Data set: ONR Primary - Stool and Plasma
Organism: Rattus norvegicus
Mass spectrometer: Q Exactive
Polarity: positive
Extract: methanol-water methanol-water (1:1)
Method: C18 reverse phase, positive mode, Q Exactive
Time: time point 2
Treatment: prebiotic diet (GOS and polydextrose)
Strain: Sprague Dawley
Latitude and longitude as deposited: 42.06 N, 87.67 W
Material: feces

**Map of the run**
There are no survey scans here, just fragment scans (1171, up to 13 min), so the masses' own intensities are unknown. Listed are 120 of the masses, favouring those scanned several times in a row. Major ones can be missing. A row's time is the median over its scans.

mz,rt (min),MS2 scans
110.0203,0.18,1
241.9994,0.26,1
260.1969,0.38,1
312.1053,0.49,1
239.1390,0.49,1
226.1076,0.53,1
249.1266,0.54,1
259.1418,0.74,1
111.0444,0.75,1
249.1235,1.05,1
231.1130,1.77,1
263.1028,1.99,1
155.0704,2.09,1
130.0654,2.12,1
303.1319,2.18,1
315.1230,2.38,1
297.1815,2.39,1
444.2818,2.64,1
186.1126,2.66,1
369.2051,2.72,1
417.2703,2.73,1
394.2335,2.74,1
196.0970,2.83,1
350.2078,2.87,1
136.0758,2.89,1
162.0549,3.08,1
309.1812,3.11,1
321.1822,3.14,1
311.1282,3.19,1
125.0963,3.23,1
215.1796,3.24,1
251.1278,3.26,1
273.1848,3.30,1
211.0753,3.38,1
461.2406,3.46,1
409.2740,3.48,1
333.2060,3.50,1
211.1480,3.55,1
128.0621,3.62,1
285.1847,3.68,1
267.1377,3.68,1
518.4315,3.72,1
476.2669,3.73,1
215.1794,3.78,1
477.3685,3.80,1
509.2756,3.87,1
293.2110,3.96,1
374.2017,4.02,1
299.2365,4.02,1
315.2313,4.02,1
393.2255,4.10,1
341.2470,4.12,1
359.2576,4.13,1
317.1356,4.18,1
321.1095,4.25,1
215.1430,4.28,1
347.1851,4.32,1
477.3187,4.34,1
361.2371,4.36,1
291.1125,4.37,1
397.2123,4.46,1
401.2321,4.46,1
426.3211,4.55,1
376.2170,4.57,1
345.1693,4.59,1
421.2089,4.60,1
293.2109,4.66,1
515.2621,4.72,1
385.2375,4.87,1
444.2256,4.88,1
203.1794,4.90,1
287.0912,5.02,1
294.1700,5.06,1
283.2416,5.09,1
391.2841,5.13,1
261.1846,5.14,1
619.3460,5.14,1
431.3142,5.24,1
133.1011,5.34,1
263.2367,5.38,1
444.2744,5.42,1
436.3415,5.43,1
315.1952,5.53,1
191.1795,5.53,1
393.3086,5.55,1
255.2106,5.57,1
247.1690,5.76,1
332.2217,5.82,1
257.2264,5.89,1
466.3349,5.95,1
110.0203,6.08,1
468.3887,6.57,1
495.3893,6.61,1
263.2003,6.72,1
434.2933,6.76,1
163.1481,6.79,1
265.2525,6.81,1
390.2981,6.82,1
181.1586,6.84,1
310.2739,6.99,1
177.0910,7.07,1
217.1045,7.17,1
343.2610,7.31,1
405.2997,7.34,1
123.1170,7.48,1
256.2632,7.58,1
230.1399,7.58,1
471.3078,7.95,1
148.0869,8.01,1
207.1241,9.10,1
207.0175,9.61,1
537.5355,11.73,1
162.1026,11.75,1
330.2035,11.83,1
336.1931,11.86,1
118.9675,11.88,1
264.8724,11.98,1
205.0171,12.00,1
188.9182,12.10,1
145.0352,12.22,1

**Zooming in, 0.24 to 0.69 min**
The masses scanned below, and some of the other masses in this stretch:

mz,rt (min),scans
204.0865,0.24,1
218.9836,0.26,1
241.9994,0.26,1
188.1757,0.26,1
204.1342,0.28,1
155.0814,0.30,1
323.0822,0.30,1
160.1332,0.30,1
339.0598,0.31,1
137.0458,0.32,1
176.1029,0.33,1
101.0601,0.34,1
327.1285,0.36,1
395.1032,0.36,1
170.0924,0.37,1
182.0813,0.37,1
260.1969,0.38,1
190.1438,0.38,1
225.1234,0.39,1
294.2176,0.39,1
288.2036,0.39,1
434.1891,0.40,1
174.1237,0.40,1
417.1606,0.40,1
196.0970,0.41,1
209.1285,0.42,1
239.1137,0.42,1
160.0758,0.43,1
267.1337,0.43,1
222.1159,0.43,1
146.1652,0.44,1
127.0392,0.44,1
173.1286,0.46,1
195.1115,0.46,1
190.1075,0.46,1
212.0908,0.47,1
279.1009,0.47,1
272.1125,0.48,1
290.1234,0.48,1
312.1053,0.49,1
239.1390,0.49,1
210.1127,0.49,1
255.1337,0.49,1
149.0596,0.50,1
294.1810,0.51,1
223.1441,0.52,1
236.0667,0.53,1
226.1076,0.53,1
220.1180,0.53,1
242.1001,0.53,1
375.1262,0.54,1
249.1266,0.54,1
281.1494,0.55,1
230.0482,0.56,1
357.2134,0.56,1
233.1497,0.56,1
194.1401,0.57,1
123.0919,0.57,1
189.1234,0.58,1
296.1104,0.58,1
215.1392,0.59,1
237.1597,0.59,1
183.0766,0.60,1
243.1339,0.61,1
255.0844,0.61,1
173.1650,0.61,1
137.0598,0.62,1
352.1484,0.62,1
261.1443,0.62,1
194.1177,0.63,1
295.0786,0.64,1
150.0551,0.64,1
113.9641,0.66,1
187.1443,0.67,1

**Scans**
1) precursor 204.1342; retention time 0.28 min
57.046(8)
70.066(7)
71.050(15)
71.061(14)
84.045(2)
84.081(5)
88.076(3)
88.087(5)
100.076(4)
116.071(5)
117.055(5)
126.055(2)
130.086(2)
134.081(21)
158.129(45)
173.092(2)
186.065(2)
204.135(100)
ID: Ion C8H18N3O3+, likely [M+H]+ of C8H17N3O3; structure open. Confidence 0.94.
Peaks:
  57.046: C2H5N2+ loss of C6H13NO3
  70.066: C4H8N+ loss of C4H10N2O3
  71.050: C4H7O+ loss of C4H11N3O2
  71.061: C3H7N2+ loss of C5H11NO3
  84.045: C4H6NO+ loss of C4H12N2O2
  84.081: C5H10N+ loss of C3H8N2O3
  88.076: C4H10NO+ loss of C4H8N2O2
  88.087: C3H10N3+ loss of C5H8O3
  100.076: C5H10NO+ loss of C3H8N2O2
  116.071: C5H10NO2+ loss of C3H8N2O
  117.055: C5H9O3+ loss of C3H9N3
  126.055: C6H8NO2+
  130.086: C6H12NO2+ loss of C2H6N2O
  134.081: C5H12NO3+ loss of C3H6N2
  158.129: C7H16N3O+ loss of CH2O2
  173.092: C7H13N2O3+ loss of CH5N
  204.135: C8H18N3O3+ precursor
Possible structures for C8H17N3O3 [M+H]+ (probability):
  CN=C(NC)NCCCC(O)C(=O)O (in silico) 0.20
  not listed 0.80

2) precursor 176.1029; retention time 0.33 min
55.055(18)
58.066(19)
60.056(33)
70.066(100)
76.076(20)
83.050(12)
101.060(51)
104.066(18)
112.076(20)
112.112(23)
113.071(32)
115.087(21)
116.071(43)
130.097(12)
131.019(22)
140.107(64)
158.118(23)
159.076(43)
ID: Ion C6H14N3O3+, likely [M+H]+ of C6H13N3O3; structure open. Confidence 0.94.
Peaks:
  55.055: C4H7+ loss of C2H7N3O3
  58.066: C3H8N+ loss of C3H6N2O3
  70.066: C4H8N+ loss of C2H6N2O3
  76.076: C3H10NO+ loss of C3H4N2O2
  83.050: C5H7O+ loss of CH7N3O2
  101.060: C5H9O2+ loss of CH5N3O
  113.071: C5H9N2O+ loss of CH5NO2
  115.087: C5H11N2O+ loss of CH3NO2
  116.071: C5H10NO2+ loss of CH4N2O
  130.097: C5H12N3O+ loss of CH2O2
  159.076: C6H11N2O3+ loss of NH3
Possible structures for C6H13N3O3 [M+H]+ (probability):
  Citrulline, NC(=O)NCCCC(N)C(=O)O 0.29
  5-Guanidino-2-hydroxypentanoic acid, N=C(N)NCCCC(O)C(=O)O 0.11
  not listed 0.60

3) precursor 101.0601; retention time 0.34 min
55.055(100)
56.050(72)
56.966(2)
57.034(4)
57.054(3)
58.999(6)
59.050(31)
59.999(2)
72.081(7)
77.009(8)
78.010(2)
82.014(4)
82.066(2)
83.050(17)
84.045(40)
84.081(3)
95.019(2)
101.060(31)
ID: Ion C5H9O2+, likely [M+H]+ of C5H8O2; structure open. Confidence 0.97.
Peaks:
  55.055: C4H7+ loss of CH2O2
  57.034: C3H5O+ loss of C2H4O
  59.050: C3H7O+ loss of C2H2O
  83.050: C5H7O+ loss of H2O
  101.060: C5H9O2+ precursor
Possible structures for C5H8O2 [M+H]+ (probability):
  5-valerolactone, O=C1CCCCO1 0.48
  4-pentenoic acid, C=CCCC(=O)O 0.05
  Gamma-Valerolactone, CC1CCC(=O)O1 0.05
  Glutaraldehyde, O=CCCCC=O 0.03
  not listed 0.39

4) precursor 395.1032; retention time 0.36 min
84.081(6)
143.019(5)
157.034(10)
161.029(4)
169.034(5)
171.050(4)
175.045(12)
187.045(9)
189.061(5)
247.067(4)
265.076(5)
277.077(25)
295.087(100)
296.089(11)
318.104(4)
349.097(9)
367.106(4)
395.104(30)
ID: Formula only (level 4): C14H12F2N8O4, [M+H]+.
Peaks:
  84.081: C5H10N+
  265.076: C9H7F2N8+ loss of C5H6O4
  277.077: C10H7F2N8+ loss of C4H6O4
  295.087: C10H9F2N8O+ loss of C4H4O3
  349.097: C13H11F2N8O2+ loss of CH2O2
  395.104: C14H13F2N8O4+ precursor

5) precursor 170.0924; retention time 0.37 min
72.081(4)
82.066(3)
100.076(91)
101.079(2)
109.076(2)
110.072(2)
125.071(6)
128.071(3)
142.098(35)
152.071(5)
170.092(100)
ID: The ion is C7H12N3O2+. Confidence 1.00.
Peaks:
  72.081: C4H10N+ loss of C3H2N2O2
  100.076: C5H10NO+ loss of C2H2N2O
  125.071: C6H9N2O+ loss of CH3NO
  142.098: C6H12N3O+ loss of CO
  170.092: C7H12N3O2+ precursor

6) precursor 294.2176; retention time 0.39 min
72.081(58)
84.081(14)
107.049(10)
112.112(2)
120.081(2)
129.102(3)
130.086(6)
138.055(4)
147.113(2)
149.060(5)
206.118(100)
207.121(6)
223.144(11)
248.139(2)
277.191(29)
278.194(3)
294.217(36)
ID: Ion C16H28N3O2+, likely [M+H]+ of C16H27N3O2; structure open. Confidence 0.98. Likely class: Phenols.
Peaks:
  72.081: C4H10N+
  84.081: C5H10N+
  107.049: C7H7O+ loss of C9H21N3O
  130.086: C6H12NO2+ loss of C10H16N2
  149.060: C9H9O2+ loss of C7H19N3
  206.118: C12H16NO2+ loss of C4H12N2
  223.144: C12H19N2O2+ loss of C4H9N
  277.191: C16H25N2O2+ loss of NH3
  294.217: C16H28N3O2+ precursor
Possible structures for C16H27N3O2 [M+H]+ (probability):
  NCCCCNCCCNC(=O)CCc1ccc(O)cc1 (in silico) 0.19
  NCCCNCCCCNC(=O)CCc1ccc(O)cc1 (in silico) 0.05
  not listed 0.76

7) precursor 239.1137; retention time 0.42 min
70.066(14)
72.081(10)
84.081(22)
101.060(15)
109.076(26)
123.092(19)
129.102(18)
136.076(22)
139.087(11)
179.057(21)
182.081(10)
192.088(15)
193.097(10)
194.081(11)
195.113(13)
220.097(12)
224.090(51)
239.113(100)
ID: The ion is C10H15N4O3+. Confidence 0.94.
Peaks:
  70.066: C4H8N+ loss of C6H7N3O3
  72.081: C4H10N+ loss of C6H5N3O3
  84.081: C5H10N+ loss of C5H5N3O3
  101.060: C5H9O2+ loss of C5H6N4O
  109.076: C6H9N2+ loss of C4H6N2O3
  123.092: C7H11N2+ loss of C3H4N2O3
  129.102: C6H13N2O+ loss of C4H2N2O2
  136.076: C8H10NO+ loss of C2H5N3O2
  139.087: C7H11N2O+ loss of C3H4N2O2
  179.057: C7H7N4O2+ loss of C3H8O
  182.081: C9H12NO3+ loss of CH3N3
  224.090: C9H12N4O3+•
  239.113: C10H15N4O3+ precursor

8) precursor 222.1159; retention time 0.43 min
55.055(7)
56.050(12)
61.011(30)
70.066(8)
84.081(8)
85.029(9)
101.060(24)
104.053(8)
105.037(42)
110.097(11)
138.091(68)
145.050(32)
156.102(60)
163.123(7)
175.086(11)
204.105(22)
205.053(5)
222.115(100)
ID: Ion C9H20NO3S+, likely [M+H]+ of C9H19NO3S; structure open. Confidence 0.96.
Peaks:
  55.055: C4H7+ loss of C5H13NO3S
  56.050: C3H6N+ loss of C6H14O3S
  61.011: C2H5S+ loss of C7H15NO3
  70.066: C4H8N+ loss of C5H12O3S
  84.081: C5H10N+ loss of C4H10O3S
  85.029: C4H5O2+
  101.060: C5H9O2+ loss of C4H11NOS
  104.053: C4H10NS+ loss of C5H10O3
  105.037: C4H9OS+ loss of C5H11NO2
  110.097: C7H12N+
  138.091: C8H12NO+
  156.102: C8H14NO2+
  204.105: C9H18NO2S+ loss of H2O
  222.115: C9H20NO3S+ precursor

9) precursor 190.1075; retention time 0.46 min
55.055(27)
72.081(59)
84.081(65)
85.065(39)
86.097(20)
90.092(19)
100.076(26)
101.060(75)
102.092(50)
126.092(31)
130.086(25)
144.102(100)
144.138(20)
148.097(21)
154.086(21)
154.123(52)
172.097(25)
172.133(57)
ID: The ion is C8H16NO4+. Confidence 1.00. Likely class: Carboxylic acids and derivatives.
Peaks:
  55.055: C4H7+ loss of C4H9NO4
  72.081: C4H10N+ loss of C4H6O4
  84.081: C5H10N+ loss of C3H6O4
  85.065: C5H9O+ loss of C3H7NO3
  86.097: C5H12N+ loss of C3H4O4
  90.092: C4H12NO+ loss of C4H4O3
  100.076: C5H10NO+ loss of C3H6O3
  101.060: C5H9O2+ loss of C3H7NO2
  102.092: C5H12NO+ loss of C3H4O3
  126.092: C7H12NO+ loss of CH2O2 + H2O
  130.086: C6H12NO2+ loss of C2H4O2
  144.102: C7H14NO2+ loss of CH2O2
  148.097: C6H14NO3+ loss of C2H2O
  154.086: C8H12NO2+ loss of 2 H2O
  172.097: C8H14NO3+ loss of H2O

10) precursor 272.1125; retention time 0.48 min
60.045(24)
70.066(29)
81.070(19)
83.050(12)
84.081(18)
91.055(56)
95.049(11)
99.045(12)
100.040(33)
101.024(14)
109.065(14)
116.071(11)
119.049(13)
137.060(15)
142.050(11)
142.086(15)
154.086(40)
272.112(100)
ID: Best ion formula, uncertain: C12H18NO6+. Confidence 0.53.
Peaks:
  60.045: C2H6NO+
  70.066: C4H8N+
  81.070: C6H9+ loss of C6H9NO6
  83.050: C5H7O+ loss of C7H11NO5
  84.081: C5H10N+ loss of C7H8O6
  91.055: C7H7+ loss of C5H11NO6
  95.049: C6H7O+ loss of C6H11NO5
  99.045: C5H7O2+ loss of C7H11NO4
  100.040: C4H6NO2+ loss of C8H12O4
  101.024: C4H5O3+ loss of C8H13NO3
  109.065: C7H9O+ loss of C5H9NO5
  116.071: C5H10NO2+ loss of C7H8O4
  119.049: C8H7O+ loss of C4H11NO5
  137.060: C8H9O2+ loss of C4H9NO4
  142.050: C6H8NO3+ loss of C6H10O3
  142.086: C7H12NO2+ loss of C5H6O4
  154.086: C8H12NO2+ loss of C4H6O4
  272.112: C12H18NO6+ precursor

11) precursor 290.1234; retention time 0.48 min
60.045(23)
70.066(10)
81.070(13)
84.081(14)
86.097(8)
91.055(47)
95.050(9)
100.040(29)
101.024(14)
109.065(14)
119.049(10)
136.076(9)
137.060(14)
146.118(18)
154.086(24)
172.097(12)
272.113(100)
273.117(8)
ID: Ion C12H20NO7+, likely [M+H]+ of C12H19NO7; structure open. Confidence 0.98.
Peaks:
  60.045: C2H6NO+
  70.066: C4H8N+
  81.070: C6H9+
  84.081: C5H10N+
  86.097: C5H12N+
  91.055: C7H7+ loss of C5H13NO7
  95.050: C6H7O+ loss of C6H13NO6
  100.040: C4H6NO2+ loss of C8H14O5
  101.024: C4H5O3+ loss of C8H15NO4
  109.065: C7H9O+ loss of C5H11NO6
  119.049: C8H7O+
  136.076: C8H10NO+ loss of C4H10O6
  137.060: C8H9O2+ loss of C4H11NO5
  146.118: C7H16NO2+ loss of C5H4O5
  154.086: C8H12NO2+ loss of C4H8O5
  172.097: C8H14NO3+ loss of C4H6O4
  272.113: C12H18NO6+ loss of H2O

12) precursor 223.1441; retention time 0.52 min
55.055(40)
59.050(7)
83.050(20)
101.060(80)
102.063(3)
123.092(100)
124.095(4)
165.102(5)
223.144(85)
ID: Best ion formula, uncertain: C12H19N2O2+. Confidence 0.84.
Peaks:
  55.055: C4H7+ loss of C8H12N2O2
  59.050: C3H7O+ loss of C9H12N2O
  83.050: C5H7O+ loss of C7H12N2O
  101.060: C5H9O2+ loss of C7H10N2
  123.092: C7H11N2+ loss of C5H8O2
  165.102: C9H13N2O+ loss of C3H6O
  223.144: C12H19N2O2+ precursor

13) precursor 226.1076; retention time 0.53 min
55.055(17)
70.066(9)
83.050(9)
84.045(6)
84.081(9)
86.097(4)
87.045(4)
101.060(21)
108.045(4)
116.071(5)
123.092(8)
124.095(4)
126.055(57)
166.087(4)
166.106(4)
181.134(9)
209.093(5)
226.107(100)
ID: Ion C11H16NO4+, likely [M+H]+ of C11H15NO4; structure open. Confidence 0.87.
Peaks:
  55.055: C4H7+ loss of C7H9NO4
  70.066: C4H8N+ loss of C7H8O4
  83.050: C5H7O+ loss of C6H9NO3
  84.045: C4H6NO+ loss of C7H10O3
  84.081: C5H10N+ loss of C6H6O4
  86.097: C5H12N+ loss of C6H4O4
  87.045: C4H7O2+ loss of C7H9NO2
  101.060: C5H9O2+ loss of C6H7NO2
  108.045: C6H6NO+ loss of C5H10O3
  116.071: C5H10NO2+ loss of C6H6O2
  126.055: C6H8NO2+ loss of C5H8O2
  166.087: C9H12NO2+ loss of C2H4O2
  226.107: C11H16NO4+ precursor
Possible structures for C11H15NO4 [M+H]+ (probability):
  5-(3-hydroxy-2-methyl-4-oxo-1-pyridinyl)pentanoic acid, Cc1c(O)c(=O)ccn1CCCCC(=O)O 0.09
  Cc1cc(O)cc(=O)n1CCCCC(=O)O (in silico) 0.05
  not listed 0.86

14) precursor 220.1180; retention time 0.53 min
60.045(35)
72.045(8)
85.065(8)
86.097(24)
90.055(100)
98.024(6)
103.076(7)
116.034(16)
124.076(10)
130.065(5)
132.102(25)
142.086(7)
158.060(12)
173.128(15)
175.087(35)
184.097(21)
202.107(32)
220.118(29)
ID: [M+H]+ of C9H17NO5, probably pantothenic acid, CC(C)(CO)C(O)C(=O)NCCC(=O)O. Confidence 0.82.
Peaks:
  60.045: C2H6NO+ loss of C7H12O4
  72.045: C3H6NO+ loss of C6H12O4
  85.065: C5H9O+ loss of C4H9NO4
  86.097: C5H12N+ loss of C4H6O5
  90.055: C3H8NO2+ loss of C6H10O3
  98.024: C4H4NO2+
  103.076: C5H11O2+ loss of C4H7NO3
  116.034: C4H6NO3+ loss of C5H12O2
  124.076: C7H10NO+
  130.065: C9H8N+
  132.102: C6H14NO2+ loss of C3H4O3
  142.086: C7H12NO2+ loss of C2H6O3
  184.097: C9H14NO3+ loss of 2 H2O
  202.107: C9H16NO4+ loss of H2O
  220.118: C9H18NO5+ precursor
Possible structures for C9H17NO5 [M+H]+ (probability):
  pantothenic acid, CC(C)(CO)C(O)C(=O)NCCC(=O)O 0.82
  not listed 0.18

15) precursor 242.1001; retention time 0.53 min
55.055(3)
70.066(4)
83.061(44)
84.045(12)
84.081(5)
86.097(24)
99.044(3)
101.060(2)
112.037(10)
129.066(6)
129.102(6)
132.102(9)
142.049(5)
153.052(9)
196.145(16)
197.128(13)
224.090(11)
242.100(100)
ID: Elutes with scan 14, and together they fit one molecule, C9H17NO5, as [M+H]+ there and [M+Na]+ here. That would make the ion C9H17NNaO5+.
Peaks:
  55.055: C4H7+ loss of C5H10NNaO5
  70.066: C4H8N+ loss of C5H9NaO5
  84.045: C4H6NO+ loss of C5H11NaO4
  84.081: C5H10N+ loss of C4H7NaO5
  86.097: C5H12N+ loss of C4H5NaO5
  99.044: C5H7O2+ loss of C4H10NNaO3
  101.060: C5H9O2+ loss of C4H8NNaO3
  112.037: C3H7NNaO2+ loss of C6H10O3
  132.102: C6H14NO2+ loss of C3H3NaO3
  142.049: C6H8NO3+
  153.052: C6H10NaO3+ loss of C3H7NO2
  224.090: C9H15NNaO4+ loss of H2O
  242.100: C9H17NNaO5+ precursor

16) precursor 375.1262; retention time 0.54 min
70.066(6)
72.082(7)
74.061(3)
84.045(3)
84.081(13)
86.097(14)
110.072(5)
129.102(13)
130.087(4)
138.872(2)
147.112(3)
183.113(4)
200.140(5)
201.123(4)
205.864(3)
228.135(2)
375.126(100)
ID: Small ions: 130.087 C6H12NO2+, 129.102 C6H13N2O+, 110.072 C5H8N3+, 86.097 C5H12N+, 84.081 C5H10N+.

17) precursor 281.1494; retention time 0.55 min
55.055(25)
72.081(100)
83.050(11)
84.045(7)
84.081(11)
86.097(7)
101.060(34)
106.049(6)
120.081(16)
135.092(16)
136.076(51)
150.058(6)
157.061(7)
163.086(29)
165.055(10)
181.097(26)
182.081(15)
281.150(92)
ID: Tentatively Val-Tyr, CC(C)C(N)C(=O)NC(Cc1ccc(O)cc1)C(=O)O or a related isomer (C14H20N2O4, [M+H]+). Confidence 0.55. Likely class: Carboxylic acids and derivatives.
Peaks:
  55.055: C4H7+
  72.081: C4H10N+
  83.050: C5H7O+ loss of C9H14N2O3
  84.045: C4H6NO+ loss of C10H15NO3
  84.081: C5H10N+ loss of C9H11NO4
  86.097: C5H12N+ loss of C9H9NO4
  101.060: C5H9O2+ loss of C9H12N2O2
  120.081: C8H10N+ loss of C6H11NO4
  135.092: C8H11N2+ loss of C6H10O4
  136.076: C8H10NO+ loss of C6H11NO3
  157.061: C6H9N2O3+ loss of C8H12O
  163.086: C9H11N2O+ loss of C5H10O3
  165.055: C9H9O3+ loss of C5H12N2O
  181.097: C9H13N2O2+ loss of C5H8O2
  182.081: C9H12NO3+ loss of C5H9NO
  281.150: C14H21N2O4+ precursor

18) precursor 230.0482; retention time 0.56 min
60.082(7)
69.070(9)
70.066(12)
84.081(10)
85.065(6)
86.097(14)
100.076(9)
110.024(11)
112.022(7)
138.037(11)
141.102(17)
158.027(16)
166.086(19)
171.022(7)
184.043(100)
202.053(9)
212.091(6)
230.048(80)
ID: Ion C9H12NO4S+, likely [M+H]+ of C9H11NO4S; structure open. Confidence 0.74. Likely class: Carboxylic acids and derivatives. This scan alone may not settle the call.
Peaks:
  69.070: C5H9+ loss of C4H3NO4S
  70.066: C4H8N+ loss of C5H4O4S
  84.081: C5H10N+ loss of C4H2O4S
  85.065: C5H9O+ loss of C4H3NO3S
  100.076: C5H10NO+ loss of C4H2O3S
  110.024: C5H4NO2+ loss of C4H8O2S
  112.022: C5H6NS+ loss of C4H6O4
  138.037: C7H8NS+ loss of C2H4O4
  158.027: C6H8NO2S+ loss of C3H4O2
  166.086: C9H12NO2+ loss of O2S
  184.043: C8H10NO2S+ loss of CH2O2
  202.053: C8H12NO3S+ loss of CO
  230.048: C9H12NO4S+ precursor
Possible structures for C9H11NO4S [M+H]+ (probability):
  CC1=C(C)C(=O)N(C(CS)C(=O)O)C1=O (in silico) 0.06
  CC1=C(O)C(=O)C2(C)SCC(C(=O)O)N12 0.04
  not listed 0.90

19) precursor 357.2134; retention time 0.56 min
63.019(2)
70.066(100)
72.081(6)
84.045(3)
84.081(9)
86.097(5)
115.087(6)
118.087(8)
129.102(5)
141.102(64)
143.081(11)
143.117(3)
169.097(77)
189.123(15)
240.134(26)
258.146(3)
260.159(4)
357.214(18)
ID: Ion C16H29N4O5+, likely [M+H]+ of C16H28N4O5; structure open. Confidence 1.00. Likely class: Polypeptides.
Peaks:
  70.066: C4H8N+
  72.081: C4H10N+
  84.081: C5H10N+
  86.097: C5H12N+
  115.087: C5H11N2O+
  118.087: C5H12NO2+
  129.102: C6H13N2O+
  141.102: C7H13N2O+
  143.081: C6H11N2O2+
  169.097: C8H13N2O2+ loss of C8H16N2O3
  189.123: C8H17N2O3+ loss of C8H12N2O2
  240.134: C11H18N3O3+ loss of C5H11NO2
  357.214: C16H29N4O5+ precursor
Possible structures for C16H28N4O5 [M+H]+ (probability):
  CC(NC(=O)C(C)NC(=O)C1CCCN1)C(=O)NC(C(=O)O)C(C)C (in silico) 0.22
  not listed 0.78

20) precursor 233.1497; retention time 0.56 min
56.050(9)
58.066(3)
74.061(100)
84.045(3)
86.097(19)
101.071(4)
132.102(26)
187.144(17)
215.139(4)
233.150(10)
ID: Ion C10H21N2O4+, likely [M+H]+ of C10H20N2O4; structure open. Confidence 0.99. Likely class: Carboxylic acids and derivatives.
Peaks:
  56.050: C3H6N+ loss of C7H15NO4
  74.061: C3H8NO+ loss of C7H13NO3
  86.097: C5H12N+ loss of C5H9NO4
  101.071: C4H9N2O+ loss of C6H12O3
  132.102: C6H14NO2+ loss of C4H7NO2
  187.144: C9H19N2O2+ loss of CH2O2
  233.150: C10H21N2O4+ precursor

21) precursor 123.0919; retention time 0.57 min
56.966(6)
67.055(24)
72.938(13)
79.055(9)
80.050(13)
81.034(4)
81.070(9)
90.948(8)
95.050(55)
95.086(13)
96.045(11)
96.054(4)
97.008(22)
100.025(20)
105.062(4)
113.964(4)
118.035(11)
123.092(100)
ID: Best ion formula, uncertain: C7H11N2+. May be an in-source fragment.

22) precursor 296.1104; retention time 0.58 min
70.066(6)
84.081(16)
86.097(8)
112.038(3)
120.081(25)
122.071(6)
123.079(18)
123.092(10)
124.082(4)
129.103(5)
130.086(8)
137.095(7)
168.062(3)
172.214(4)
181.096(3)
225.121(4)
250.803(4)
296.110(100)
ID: The ion is C12H19NNaO6+. This ion alone may not settle the call. Confidence 0.91.
Peaks:
  70.066: C4H8N+
  84.081: C5H10N+
  86.097: C5H12N+
  112.038: C3H7NNaO2+ loss of C9H12O4
  120.081: C8H10N+ loss of C4H9NaO6
  130.086: C6H12NO2+ loss of C6H7NaO4
  137.095: C7H14NaO+ loss of C5H5NO5
  296.110: C12H19NNaO6+ precursor

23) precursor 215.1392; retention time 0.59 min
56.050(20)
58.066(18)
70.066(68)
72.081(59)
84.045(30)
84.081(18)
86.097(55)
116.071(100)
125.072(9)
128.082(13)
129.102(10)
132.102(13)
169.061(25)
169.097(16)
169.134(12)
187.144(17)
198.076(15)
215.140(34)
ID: Comes out with scan 20, and the two masses fit one molecule, C10H20N2O4, as [M+H]+ there and [M+H-H2O]+ here. The ion is then C10H19N2O3+.
Peaks:
  56.050: C3H6N+ loss of C7H13NO3
  58.066: C3H8N+ loss of C7H11NO3
  70.066: C4H8N+ loss of C6H11NO3
  72.081: C4H10N+ loss of C6H9NO3
  84.045: C4H6NO+ loss of C6H13NO2
  84.081: C5H10N+ loss of C5H9NO3
  86.097: C5H12N+ loss of C5H7NO3
  116.071: C5H10NO2+ loss of C5H9NO
  125.072: C6H9N2O+ loss of C4H10O2
  129.102: C6H13N2O+ loss of C4H6O2
  132.102: C6H14NO2+ loss of C4H5NO
  169.097: C8H13N2O2+ loss of C2H6O
  169.134: C9H17N2O+ loss of CH2O2
  187.144: C9H19N2O2+ loss of CO
  215.140: C10H19N2O3+ precursor

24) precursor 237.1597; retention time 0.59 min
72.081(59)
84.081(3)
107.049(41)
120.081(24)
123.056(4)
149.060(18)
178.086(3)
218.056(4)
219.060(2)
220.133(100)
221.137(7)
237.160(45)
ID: [M+H]+ of C13H20N2O2; best candidate, uncertain: N-(4-aminobutyl)-3-(4-hydroxyphenyl)propanimidic acid, NCCCCNC(=O)CCc1ccc(O)cc1. Confidence 0.63.
Peaks:
  72.081: C4H10N+ loss of C9H11NO2
  107.049: C7H7O+ loss of C6H14N2O
  120.081: C8H10N+ loss of C5H11NO2
  123.056: C6H7N2O+ loss of C7H14O
  149.060: C9H9O2+ loss of C4H12N2
  220.133: C13H18NO2+ loss of NH3
  237.160: C13H21N2O2+ precursor
Possible structures for C13H20N2O2 [M+H]+ (probability):
  N-(4-aminobutyl)-3-(4-hydroxyphenyl)propanimidic acid, NCCCCNC(=O)CCc1ccc(O)cc1 0.63
  N-(4-aminobutyl)-3-(2-hydroxyphenyl)propanamide, NCCCCNC(=O)CCc1ccccc1O 0.04
  not listed 0.33

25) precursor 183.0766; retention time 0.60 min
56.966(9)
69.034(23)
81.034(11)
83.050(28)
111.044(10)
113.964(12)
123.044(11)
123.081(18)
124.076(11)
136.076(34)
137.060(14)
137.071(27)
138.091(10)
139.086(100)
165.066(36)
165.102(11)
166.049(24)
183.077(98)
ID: The ion is C8H11N2O3+. Confidence 0.93.
Peaks:
  69.034: C4H5O+ loss of C4H6N2O2
  81.034: C5H5O+ loss of C3H6N2O2
  83.050: C5H7O+ loss of C3H4N2O2
  111.044: C6H7O2+ loss of C2H4N2O
  123.044: C7H7O2+ loss of CH4N2O
  124.076: C7H10NO+ loss of CHNO2
  137.071: C7H9N2O+ loss of CH2O2
  139.086: C7H11N2O+ loss of CO2
  165.066: C8H9N2O2+ loss of H2O
  183.077: C8H11N2O3+ precursor

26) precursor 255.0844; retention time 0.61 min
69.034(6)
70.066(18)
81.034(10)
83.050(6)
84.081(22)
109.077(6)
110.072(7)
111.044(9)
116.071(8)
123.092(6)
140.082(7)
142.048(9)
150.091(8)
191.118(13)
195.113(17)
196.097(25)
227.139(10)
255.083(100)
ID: Small ions: 150.091 C9H12NO+, 140.082 C6H10N3O+, 123.092 C7H11N2+, 116.071 C5H10NO2+, 111.044 C6H7O2+, 110.072 C5H8N3+, 109.077 C6H9N2+, 84.081 C5H10N+, 83.050 C5H7O+, 81.034 C5H5O+, 69.034 C4H5O+.

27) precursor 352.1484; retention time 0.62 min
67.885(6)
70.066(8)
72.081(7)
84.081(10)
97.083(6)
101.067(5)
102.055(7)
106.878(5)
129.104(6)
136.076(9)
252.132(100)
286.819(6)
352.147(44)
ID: Best ion formula, uncertain: C14H23N3NaO6+. This ion alone may not settle the call. Confidence 0.86.
Peaks:
  70.066: C4H8N+
  72.081: C4H10N+
  84.081: C5H10N+
  102.055: C4H8NO2+
  136.076: C8H10NO+
  252.132: C10H19N3NaO3+ loss of C4H4O3
  352.147: C14H23N3NaO6+ precursor

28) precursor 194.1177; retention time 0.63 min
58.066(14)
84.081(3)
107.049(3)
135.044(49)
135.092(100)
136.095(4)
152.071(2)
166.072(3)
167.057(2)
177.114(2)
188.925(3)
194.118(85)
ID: Best ion formula, uncertain: C11H16NO2+.

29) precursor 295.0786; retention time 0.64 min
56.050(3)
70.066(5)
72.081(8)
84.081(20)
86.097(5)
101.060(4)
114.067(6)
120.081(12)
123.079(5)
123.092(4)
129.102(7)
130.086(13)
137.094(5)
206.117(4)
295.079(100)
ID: Small ions: 130.086 C6H12NO2+, 129.102 C6H13N2O+, 120.081 C8H10N+, 114.067 C4H8N3O+, 101.060 C5H9O2+, 86.097 C5H12N+, 84.081 C5H10N+, 56.050 C3H6N+.

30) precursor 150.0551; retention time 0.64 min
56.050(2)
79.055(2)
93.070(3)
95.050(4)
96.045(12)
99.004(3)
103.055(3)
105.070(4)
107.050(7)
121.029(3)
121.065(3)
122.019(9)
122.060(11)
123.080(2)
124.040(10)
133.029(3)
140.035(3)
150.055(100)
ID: Ion C8H8NO2+, likely [M+H]+ of C8H7NO2; structure open. Confidence 0.76.
Peaks:
  79.055: C6H7+ loss of C2HNO2
  95.050: C6H7O+ loss of C2HNO
  96.045: C5H6NO+ loss of C3H2O
  107.050: C7H7O+ loss of HNCO
  121.029: C7H5O2+ loss of CH3N
  122.060: C7H8NO+ loss of CO
  124.040: C6H6NO2+ loss of C2H2
  133.029: C8H5O2+ loss of NH3
  150.055: C8H8NO2+ precursor
Possible structures for C8H7NO2 [M+H]+ (probability):
  4,5-dihydroisoindole-1,3-dione, O=C1NC(=O)C2=C1C=CCC2 0.09
  3,7-dihydro-2H-isoindole-1,6-dione, O=C1C=CC2=C(C1)C(=O)NC2 0.03
  10-oxa-3-azatricyclo[5.2.1.01,5]deca-5,7-dien-4-one, O=C1NCC23CC=C(C=C12)O3 0.03
  not listed 0.85

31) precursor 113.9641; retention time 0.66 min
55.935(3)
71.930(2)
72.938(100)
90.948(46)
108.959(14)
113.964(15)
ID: Probably not a sample metabolite as such: iron adduct ion, FeC2H4NO+. Confidence 0.97.

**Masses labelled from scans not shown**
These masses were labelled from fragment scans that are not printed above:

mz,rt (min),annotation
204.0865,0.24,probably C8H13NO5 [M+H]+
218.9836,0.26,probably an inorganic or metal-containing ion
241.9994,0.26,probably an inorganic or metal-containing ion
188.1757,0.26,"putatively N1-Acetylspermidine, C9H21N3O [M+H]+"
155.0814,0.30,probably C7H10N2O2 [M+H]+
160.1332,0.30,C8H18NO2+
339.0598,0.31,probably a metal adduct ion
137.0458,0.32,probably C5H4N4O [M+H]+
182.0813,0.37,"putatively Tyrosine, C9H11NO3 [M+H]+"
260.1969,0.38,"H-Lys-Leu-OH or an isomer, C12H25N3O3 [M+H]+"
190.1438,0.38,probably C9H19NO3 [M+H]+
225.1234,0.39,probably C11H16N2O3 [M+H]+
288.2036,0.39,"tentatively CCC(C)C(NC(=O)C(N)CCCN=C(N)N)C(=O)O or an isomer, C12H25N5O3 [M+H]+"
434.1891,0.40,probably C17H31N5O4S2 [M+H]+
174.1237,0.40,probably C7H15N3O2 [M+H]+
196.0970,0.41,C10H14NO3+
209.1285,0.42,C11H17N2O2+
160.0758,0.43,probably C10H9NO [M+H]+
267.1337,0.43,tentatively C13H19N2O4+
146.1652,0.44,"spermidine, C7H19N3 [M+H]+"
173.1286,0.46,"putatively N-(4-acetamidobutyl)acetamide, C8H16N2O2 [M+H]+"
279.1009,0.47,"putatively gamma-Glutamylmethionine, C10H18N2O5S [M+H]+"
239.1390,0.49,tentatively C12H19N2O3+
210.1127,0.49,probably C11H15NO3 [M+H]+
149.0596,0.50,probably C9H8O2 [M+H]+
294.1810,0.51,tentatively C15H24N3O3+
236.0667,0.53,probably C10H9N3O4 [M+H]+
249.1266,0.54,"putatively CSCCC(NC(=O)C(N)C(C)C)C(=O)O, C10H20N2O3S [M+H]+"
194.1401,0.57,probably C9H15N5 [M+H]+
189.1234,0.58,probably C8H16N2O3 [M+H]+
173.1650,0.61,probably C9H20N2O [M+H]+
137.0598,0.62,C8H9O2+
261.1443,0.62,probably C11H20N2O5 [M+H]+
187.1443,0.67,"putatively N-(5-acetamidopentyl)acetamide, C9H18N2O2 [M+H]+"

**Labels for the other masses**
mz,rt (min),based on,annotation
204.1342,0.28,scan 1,probably C8H17N3O3 [M+H]+
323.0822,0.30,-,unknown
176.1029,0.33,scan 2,probably C6H13N3O3 [M+H]+
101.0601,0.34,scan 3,probably C5H8O2 [M+H]+
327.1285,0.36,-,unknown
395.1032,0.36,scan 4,probably C14H12F2N8O4 [M+H]+
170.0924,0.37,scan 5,C7H12N3O2+
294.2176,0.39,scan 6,probably C16H27N3O2 [M+H]+
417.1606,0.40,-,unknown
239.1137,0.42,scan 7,C10H15N4O3+
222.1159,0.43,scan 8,probably C9H19NO3S [M+H]+
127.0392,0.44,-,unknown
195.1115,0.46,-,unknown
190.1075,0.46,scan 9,C8H16NO4+
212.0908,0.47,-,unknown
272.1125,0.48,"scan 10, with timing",probably [M+H-H2O]+ of the molecule that gives 290.1234 (C12H19NO7)
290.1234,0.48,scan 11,probably C12H19NO7 [M+H]+
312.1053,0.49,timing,probably [M+Na]+ of the molecule that gives 290.1234 (C12H19NO7)
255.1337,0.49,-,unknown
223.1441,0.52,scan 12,tentatively C12H19N2O2+
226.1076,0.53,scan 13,probably C11H15NO4 [M+H]+
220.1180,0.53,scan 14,"likely pantothenic acid, C9H17NO5 [M+H]+"
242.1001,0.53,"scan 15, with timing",probably [M+Na]+ of the molecule that gives 220.1180 (likely pantothenic acid)
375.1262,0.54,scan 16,unknown
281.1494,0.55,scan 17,"tentatively Val-Tyr or an isomer, C14H20N2O4 [M+H]+"
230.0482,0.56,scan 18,probably C9H11NO4S [M+H]+
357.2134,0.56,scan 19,probably C16H28N4O5 [M+H]+
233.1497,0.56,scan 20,probably C10H20N2O4 [M+H]+
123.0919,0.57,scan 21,tentatively C7H11N2+
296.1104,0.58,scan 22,probably C12H19NNaO6+
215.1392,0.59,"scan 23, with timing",probably [M+H-H2O]+ of the molecule that gives 233.1497 (C10H20N2O4)
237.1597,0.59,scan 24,"tentatively N-(4-aminobutyl)-3-(4-hydroxyphenyl)propanimidic acid, C13H20N2O2 [M+H]+"
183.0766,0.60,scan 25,C8H11N2O3+
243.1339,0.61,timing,probably [M+H-H2O]+ of the molecule that gives 261.1443 (C11H20N2O5)
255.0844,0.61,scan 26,unknown
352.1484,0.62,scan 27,tentatively C14H23N3NaO6+
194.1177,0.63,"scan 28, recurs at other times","tentatively C11H16NO2+ (perhaps background, or a peak's tail)"
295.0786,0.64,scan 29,unknown
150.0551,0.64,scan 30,probably C8H7NO2 [M+H]+
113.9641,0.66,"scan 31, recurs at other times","probably an iron adduct ion (perhaps background, or a peak's tail)"

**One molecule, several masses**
- At 0.48 min, 3 masses probably come from one molecule, C12H19NO7: 290.1234 [M+H]+, 312.1053 [M+Na]+ and 272.1125 [M+H-H2O]+.
- At 0.53 min, 2 masses probably come from one molecule, likely pantothenic acid (C9H17NO5): 220.1180 [M+H]+ and 242.1001 [M+Na]+.
- At 0.56 min, 2 masses probably come from one molecule, C10H20N2O4: 233.1497 [M+H]+ and 215.1392 [M+H-H2O]+.
- At 0.62 min, 2 masses probably come from one molecule, C11H20N2O5: 261.1443 [M+H]+ and 243.1339 [M+H-H2O]+.